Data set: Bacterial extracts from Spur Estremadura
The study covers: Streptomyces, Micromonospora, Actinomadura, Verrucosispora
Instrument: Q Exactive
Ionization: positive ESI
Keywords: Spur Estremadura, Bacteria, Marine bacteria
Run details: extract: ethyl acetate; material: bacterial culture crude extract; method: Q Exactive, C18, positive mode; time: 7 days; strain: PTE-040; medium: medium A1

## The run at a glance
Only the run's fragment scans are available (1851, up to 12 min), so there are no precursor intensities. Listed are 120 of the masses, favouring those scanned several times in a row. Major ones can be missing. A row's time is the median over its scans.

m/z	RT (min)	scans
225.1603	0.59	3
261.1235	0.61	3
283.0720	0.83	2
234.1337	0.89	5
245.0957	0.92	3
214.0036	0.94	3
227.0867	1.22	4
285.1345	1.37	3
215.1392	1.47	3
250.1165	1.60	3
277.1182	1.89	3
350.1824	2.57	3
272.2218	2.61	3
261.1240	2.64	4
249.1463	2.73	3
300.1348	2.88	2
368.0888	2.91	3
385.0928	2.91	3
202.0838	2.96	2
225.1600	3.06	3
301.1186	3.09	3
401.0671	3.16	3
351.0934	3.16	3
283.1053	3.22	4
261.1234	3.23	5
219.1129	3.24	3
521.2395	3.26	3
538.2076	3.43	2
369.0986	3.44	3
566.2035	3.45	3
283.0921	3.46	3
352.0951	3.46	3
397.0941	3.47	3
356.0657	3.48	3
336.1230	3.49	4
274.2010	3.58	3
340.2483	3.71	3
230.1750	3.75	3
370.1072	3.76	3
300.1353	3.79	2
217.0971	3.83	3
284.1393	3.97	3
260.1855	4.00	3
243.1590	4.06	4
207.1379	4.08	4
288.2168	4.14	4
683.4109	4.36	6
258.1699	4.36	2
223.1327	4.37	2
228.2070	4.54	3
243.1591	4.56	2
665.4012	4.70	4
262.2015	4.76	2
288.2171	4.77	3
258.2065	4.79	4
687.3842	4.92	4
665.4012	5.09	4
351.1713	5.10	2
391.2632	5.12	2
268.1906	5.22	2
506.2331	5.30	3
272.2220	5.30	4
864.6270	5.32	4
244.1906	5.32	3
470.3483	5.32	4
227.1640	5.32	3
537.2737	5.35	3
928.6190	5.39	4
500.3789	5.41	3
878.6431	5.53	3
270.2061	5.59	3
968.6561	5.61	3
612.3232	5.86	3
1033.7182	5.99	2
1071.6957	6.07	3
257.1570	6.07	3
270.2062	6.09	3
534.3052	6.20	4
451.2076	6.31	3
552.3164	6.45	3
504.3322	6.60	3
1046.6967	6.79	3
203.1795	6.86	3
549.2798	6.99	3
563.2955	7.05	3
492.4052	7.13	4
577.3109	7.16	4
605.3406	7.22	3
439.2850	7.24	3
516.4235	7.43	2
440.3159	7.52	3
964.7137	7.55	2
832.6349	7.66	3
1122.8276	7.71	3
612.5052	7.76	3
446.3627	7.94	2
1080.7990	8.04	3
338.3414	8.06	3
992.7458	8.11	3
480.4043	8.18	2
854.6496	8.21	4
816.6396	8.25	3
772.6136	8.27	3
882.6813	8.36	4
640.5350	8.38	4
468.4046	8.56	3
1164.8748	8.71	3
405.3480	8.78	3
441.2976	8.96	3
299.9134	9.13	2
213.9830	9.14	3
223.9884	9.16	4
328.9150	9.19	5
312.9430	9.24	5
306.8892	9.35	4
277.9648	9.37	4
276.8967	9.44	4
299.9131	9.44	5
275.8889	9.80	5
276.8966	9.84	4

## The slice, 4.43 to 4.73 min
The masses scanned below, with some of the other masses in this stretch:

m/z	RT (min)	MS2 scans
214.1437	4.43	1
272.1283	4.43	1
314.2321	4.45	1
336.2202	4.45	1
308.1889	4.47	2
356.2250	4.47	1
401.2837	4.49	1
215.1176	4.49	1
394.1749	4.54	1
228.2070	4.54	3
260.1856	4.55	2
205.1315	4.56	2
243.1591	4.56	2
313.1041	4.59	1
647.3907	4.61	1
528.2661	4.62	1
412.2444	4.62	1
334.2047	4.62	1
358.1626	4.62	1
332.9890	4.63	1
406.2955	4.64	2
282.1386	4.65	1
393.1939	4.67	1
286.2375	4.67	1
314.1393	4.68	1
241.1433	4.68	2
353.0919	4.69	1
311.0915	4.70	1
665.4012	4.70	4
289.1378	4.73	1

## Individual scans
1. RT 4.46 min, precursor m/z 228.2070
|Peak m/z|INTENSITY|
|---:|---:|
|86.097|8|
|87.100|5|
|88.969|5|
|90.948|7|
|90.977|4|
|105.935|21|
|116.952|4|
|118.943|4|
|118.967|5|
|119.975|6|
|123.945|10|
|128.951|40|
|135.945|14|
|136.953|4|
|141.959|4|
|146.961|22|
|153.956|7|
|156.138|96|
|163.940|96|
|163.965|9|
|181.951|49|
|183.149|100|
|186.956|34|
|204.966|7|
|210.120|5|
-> Likely inorganic or metal-containing ion. Confidence 0.80.

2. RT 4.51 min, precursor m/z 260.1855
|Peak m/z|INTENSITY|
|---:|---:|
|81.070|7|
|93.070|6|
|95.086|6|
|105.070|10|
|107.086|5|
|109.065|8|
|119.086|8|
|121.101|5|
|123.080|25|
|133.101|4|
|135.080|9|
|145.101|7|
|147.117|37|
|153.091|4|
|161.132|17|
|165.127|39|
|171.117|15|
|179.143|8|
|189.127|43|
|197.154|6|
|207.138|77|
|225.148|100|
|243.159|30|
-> Composition C13H26NO4+; not identified further. Confidence 1.00.
Peaks:
  m/z 81.070 C6H9+
  m/z 93.070 C7H9+
  m/z 95.086 C7H11+
  m/z 105.070 C8H9+
  m/z 107.086 C8H11+
  m/z 109.065 C7H9O+
  m/z 119.086 C9H11+
  m/z 121.101 C9H13+
  m/z 123.080 C8H11O+
  m/z 133.101 C10H13+
  m/z 135.080 C9H11O+
  m/z 145.101 C11H13+
  m/z 147.117 C11H15+
  m/z 161.132 C12H17+
  m/z 165.127 C11H17O+
  m/z 171.117 C13H15+
  m/z 179.143 C12H19O+
  m/z 189.127 C13H17O+
  m/z 197.154 C12H21O2+
  m/z 207.138 C13H19O2+
  m/z 225.148 C13H21O3+
  m/z 243.159 C13H23O4+

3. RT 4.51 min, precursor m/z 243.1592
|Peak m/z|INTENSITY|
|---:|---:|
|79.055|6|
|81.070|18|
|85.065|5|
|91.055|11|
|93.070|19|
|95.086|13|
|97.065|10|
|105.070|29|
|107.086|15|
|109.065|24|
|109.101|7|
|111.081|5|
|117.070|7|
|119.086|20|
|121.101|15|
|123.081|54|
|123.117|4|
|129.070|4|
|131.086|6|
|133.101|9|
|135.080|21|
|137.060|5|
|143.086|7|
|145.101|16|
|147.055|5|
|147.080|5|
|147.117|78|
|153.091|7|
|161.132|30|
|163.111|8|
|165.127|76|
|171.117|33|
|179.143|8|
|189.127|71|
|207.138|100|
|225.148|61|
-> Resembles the [M+H]+ spectrum of FA 13:1;O3 (m/z 261.1697); the precursor differs by -H2O. Ion formula C13H23O4+. The scaffold is a hypothesis.
Peaks:
  m/z 81.070 C6H9+
  m/z 91.055 C7H7+
  m/z 93.070 C7H9+
  m/z 95.086 C7H11+
  m/z 105.070 C8H9+
  m/z 107.086 C8H11+
  m/z 109.065 C7H9O+
  m/z 119.086 C9H11+
  m/z 123.081 C8H11O+
  m/z 129.070 C10H9+
  m/z 143.086 C11H11+
  m/z 145.101 C11H13+
  m/z 147.080 C10H11O+
  m/z 147.117 C11H15+
  m/z 153.091 C9H13O2+
  m/z 161.132 C12H17+
  m/z 163.111 C11H15O+
  m/z 165.127 C11H17O+
  m/z 171.117 C13H15+
  m/z 179.143 C12H19O+
  m/z 189.127 C13H17O+
  m/z 207.138 C13H19O2+
  m/z 225.148 C13H21O3+

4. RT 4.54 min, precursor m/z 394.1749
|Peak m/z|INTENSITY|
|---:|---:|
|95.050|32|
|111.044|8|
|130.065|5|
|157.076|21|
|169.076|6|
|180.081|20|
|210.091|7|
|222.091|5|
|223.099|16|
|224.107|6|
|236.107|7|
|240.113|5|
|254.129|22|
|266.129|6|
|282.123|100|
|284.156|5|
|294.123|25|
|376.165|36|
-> Ion C22H24N3O4+, likely [M+H]+ of C22H23N3O4; structure open. Confidence 0.91.
Peaks:
  m/z 95.050 C6H7O+
  m/z 111.044 C6H7O2+
  m/z 130.065 C9H8N+
  m/z 157.076 C10H9N2+
  m/z 169.076 C11H9N2+
  m/z 180.081 C13H10N+
  m/z 210.091 C14H12NO+
  m/z 222.091 C15H12NO+
  m/z 223.099 C15H13NO+•
  m/z 224.107 C15H14NO+
  m/z 236.107 C16H14NO+
  m/z 240.113 C14H14N3O+
  m/z 254.129 C15H16N3O+
  m/z 266.129 C16H16N3O+
  m/z 282.123 C16H16N3O2+
  m/z 294.123 C17H16N3O2+
  m/z 376.165 C22H22N3O3+

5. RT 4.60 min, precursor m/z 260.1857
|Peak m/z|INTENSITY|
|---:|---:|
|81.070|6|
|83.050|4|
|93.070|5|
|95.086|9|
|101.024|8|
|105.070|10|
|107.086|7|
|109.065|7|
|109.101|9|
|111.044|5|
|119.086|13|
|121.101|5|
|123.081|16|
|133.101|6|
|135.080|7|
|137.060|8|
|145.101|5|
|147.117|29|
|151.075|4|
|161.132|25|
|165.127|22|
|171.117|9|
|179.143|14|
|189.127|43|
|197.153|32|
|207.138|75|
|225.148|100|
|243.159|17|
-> Composition C13H26NO4+; not identified further. Confidence 1.00.
Peaks:
  m/z 81.070 C6H9+
  m/z 83.050 C5H7O+
  m/z 93.070 C7H9+
  m/z 95.086 C7H11+
  m/z 101.024 C4H5O3+
  m/z 105.070 C8H9+
  m/z 107.086 C8H11+
  m/z 109.065 C7H9O+
  m/z 109.101 C8H13+
  m/z 111.044 C6H7O2+
  m/z 119.086 C9H11+
  m/z 121.101 C9H13+
  m/z 123.081 C8H11O+
  m/z 133.101 C10H13+
  m/z 135.080 C9H11O+
  m/z 137.060 C8H9O2+
  m/z 145.101 C11H13+
  m/z 147.117 C11H15+
  m/z 161.132 C12H17+
  m/z 165.127 C11H17O+
  m/z 171.117 C13H15+
  m/z 179.143 C12H19O+
  m/z 189.127 C13H17O+
  m/z 197.153 C12H21O2+
  m/z 207.138 C13H19O2+
  m/z 225.148 C13H21O3+
  m/z 243.159 C13H23O4+

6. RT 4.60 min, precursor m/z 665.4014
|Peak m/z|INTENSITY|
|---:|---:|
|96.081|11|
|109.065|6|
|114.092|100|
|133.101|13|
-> Fragments with one fitting formula: 133.101 C10H13+, 114.092 C6H12NO+, 109.065 C7H9O+, 96.081 C6H10N+. Tentative formulas, best first: C35H57N2O10+, score 0.18.

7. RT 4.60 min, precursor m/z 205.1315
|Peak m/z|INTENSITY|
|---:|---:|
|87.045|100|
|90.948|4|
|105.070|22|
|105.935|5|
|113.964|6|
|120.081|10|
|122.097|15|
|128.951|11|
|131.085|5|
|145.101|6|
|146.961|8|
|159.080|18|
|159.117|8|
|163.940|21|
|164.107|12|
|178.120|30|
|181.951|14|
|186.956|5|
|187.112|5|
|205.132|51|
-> Likely inorganic or metal-containing ion. This scan alone may not settle the call. Confidence 0.78.

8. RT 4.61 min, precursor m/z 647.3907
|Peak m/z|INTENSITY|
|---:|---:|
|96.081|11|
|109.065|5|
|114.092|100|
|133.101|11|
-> Fragments with one fitting formula: 133.101 C10H13+, 114.092 C6H12NO+, 96.081 C6H10N+. Tentative formulas, best first: C35H55N2O9+, score 0.48.

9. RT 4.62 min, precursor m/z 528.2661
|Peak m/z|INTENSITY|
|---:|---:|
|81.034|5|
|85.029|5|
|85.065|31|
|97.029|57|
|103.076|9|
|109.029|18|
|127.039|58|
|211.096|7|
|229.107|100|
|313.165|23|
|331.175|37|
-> Ion C22H42NO13+, likely [M+NH4]+ of C22H38O13; structure open. Confidence 0.98.
Peaks:
  m/z 81.034 C5H5O+
  m/z 85.029 C4H5O2+
  m/z 85.065 C5H9O+
  m/z 97.029 C5H5O2+
  m/z 103.076 C5H11O2+
  m/z 109.029 C6H5O2+
  m/z 127.039 C6H7O3+
  m/z 211.096 C11H15O4+
  m/z 229.107 C11H17O5+
  m/z 331.175 C16H27O7+

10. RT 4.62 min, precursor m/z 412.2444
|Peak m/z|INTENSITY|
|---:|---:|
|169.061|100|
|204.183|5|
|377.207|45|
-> Neutral losses: H2O + NH3 to 377.207. Fragments with one fitting formula: 169.061 C7H9N2O3+.

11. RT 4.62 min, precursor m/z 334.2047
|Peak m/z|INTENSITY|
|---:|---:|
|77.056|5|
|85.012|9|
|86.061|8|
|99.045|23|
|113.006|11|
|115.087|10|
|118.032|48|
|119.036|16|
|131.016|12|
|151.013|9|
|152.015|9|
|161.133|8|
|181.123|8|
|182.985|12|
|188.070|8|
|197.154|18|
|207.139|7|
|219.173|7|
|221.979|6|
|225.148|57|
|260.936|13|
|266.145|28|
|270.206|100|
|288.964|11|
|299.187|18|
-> Ion formula probably C16H32NO4S+. Confidence 0.50.
Peaks:
  m/z 86.061 C4H8NO+
  m/z 99.045 C5H7O2+
  m/z 113.006 C5H5OS+
  m/z 118.032 C4H8NOS+
  m/z 131.016 C5H7O2S+
  m/z 161.133 C12H17+
  m/z 197.154 C12H21O2+
  m/z 207.139 C13H19O2+
  m/z 219.173 C15H23O+
  m/z 225.148 C13H21O3+
  m/z 270.206 C15H28NO3+

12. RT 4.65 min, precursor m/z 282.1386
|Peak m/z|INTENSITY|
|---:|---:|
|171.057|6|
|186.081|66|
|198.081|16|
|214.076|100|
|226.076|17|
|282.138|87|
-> Neutral losses: C4H8 to 226.076, C5H8 to 214.076.

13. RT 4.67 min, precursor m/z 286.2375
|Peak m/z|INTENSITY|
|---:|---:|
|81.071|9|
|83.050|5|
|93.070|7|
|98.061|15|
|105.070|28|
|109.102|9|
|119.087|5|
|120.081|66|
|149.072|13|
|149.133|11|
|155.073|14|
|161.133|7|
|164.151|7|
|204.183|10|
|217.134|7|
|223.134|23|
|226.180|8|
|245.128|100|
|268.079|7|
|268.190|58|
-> No confident match or formula.

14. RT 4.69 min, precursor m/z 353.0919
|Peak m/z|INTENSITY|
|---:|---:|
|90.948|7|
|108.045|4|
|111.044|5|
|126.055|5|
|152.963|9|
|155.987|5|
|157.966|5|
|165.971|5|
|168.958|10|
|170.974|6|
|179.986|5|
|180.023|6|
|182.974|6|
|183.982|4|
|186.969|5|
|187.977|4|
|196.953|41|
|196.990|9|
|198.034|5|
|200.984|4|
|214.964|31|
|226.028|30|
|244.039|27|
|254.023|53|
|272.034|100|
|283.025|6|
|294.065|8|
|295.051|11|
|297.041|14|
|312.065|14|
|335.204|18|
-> Reads as iron adduct ion (FeC15H23NO5+). Confidence 0.83.

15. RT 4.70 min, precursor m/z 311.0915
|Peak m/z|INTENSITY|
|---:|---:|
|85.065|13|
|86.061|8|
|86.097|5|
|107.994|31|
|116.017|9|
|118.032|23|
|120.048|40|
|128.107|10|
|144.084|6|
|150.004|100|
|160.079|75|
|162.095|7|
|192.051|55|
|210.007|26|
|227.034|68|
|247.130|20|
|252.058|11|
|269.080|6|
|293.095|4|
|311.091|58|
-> Fragments with one fitting formula: 128.107 C7H14NO+, 86.061 C4H8NO+, 85.065 C5H9O+.

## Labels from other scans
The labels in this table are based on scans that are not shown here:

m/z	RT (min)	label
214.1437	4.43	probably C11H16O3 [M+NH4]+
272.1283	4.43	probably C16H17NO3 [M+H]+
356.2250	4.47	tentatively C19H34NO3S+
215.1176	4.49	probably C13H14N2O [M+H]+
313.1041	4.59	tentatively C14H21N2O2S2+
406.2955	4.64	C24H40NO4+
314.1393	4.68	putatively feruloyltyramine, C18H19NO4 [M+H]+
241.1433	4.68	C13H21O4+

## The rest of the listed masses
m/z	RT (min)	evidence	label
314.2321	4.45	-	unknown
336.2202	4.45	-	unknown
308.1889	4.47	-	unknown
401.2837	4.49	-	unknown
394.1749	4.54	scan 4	probably C22H23N3O4 [M+H]+
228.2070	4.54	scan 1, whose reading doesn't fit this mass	unknown
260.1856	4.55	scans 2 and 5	C13H26NO4+
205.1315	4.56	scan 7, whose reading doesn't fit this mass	unknown
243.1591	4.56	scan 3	C13H23O4+
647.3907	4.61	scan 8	unknown
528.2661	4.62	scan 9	probably C22H38O13 [M+NH4]+
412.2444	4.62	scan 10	unknown
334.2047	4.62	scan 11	tentatively C16H32NO4S+
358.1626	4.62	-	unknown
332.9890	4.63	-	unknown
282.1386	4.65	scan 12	unknown
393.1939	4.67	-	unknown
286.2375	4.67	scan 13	unknown
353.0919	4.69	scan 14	probably an iron adduct ion
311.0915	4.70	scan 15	unknown
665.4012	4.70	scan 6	unknown
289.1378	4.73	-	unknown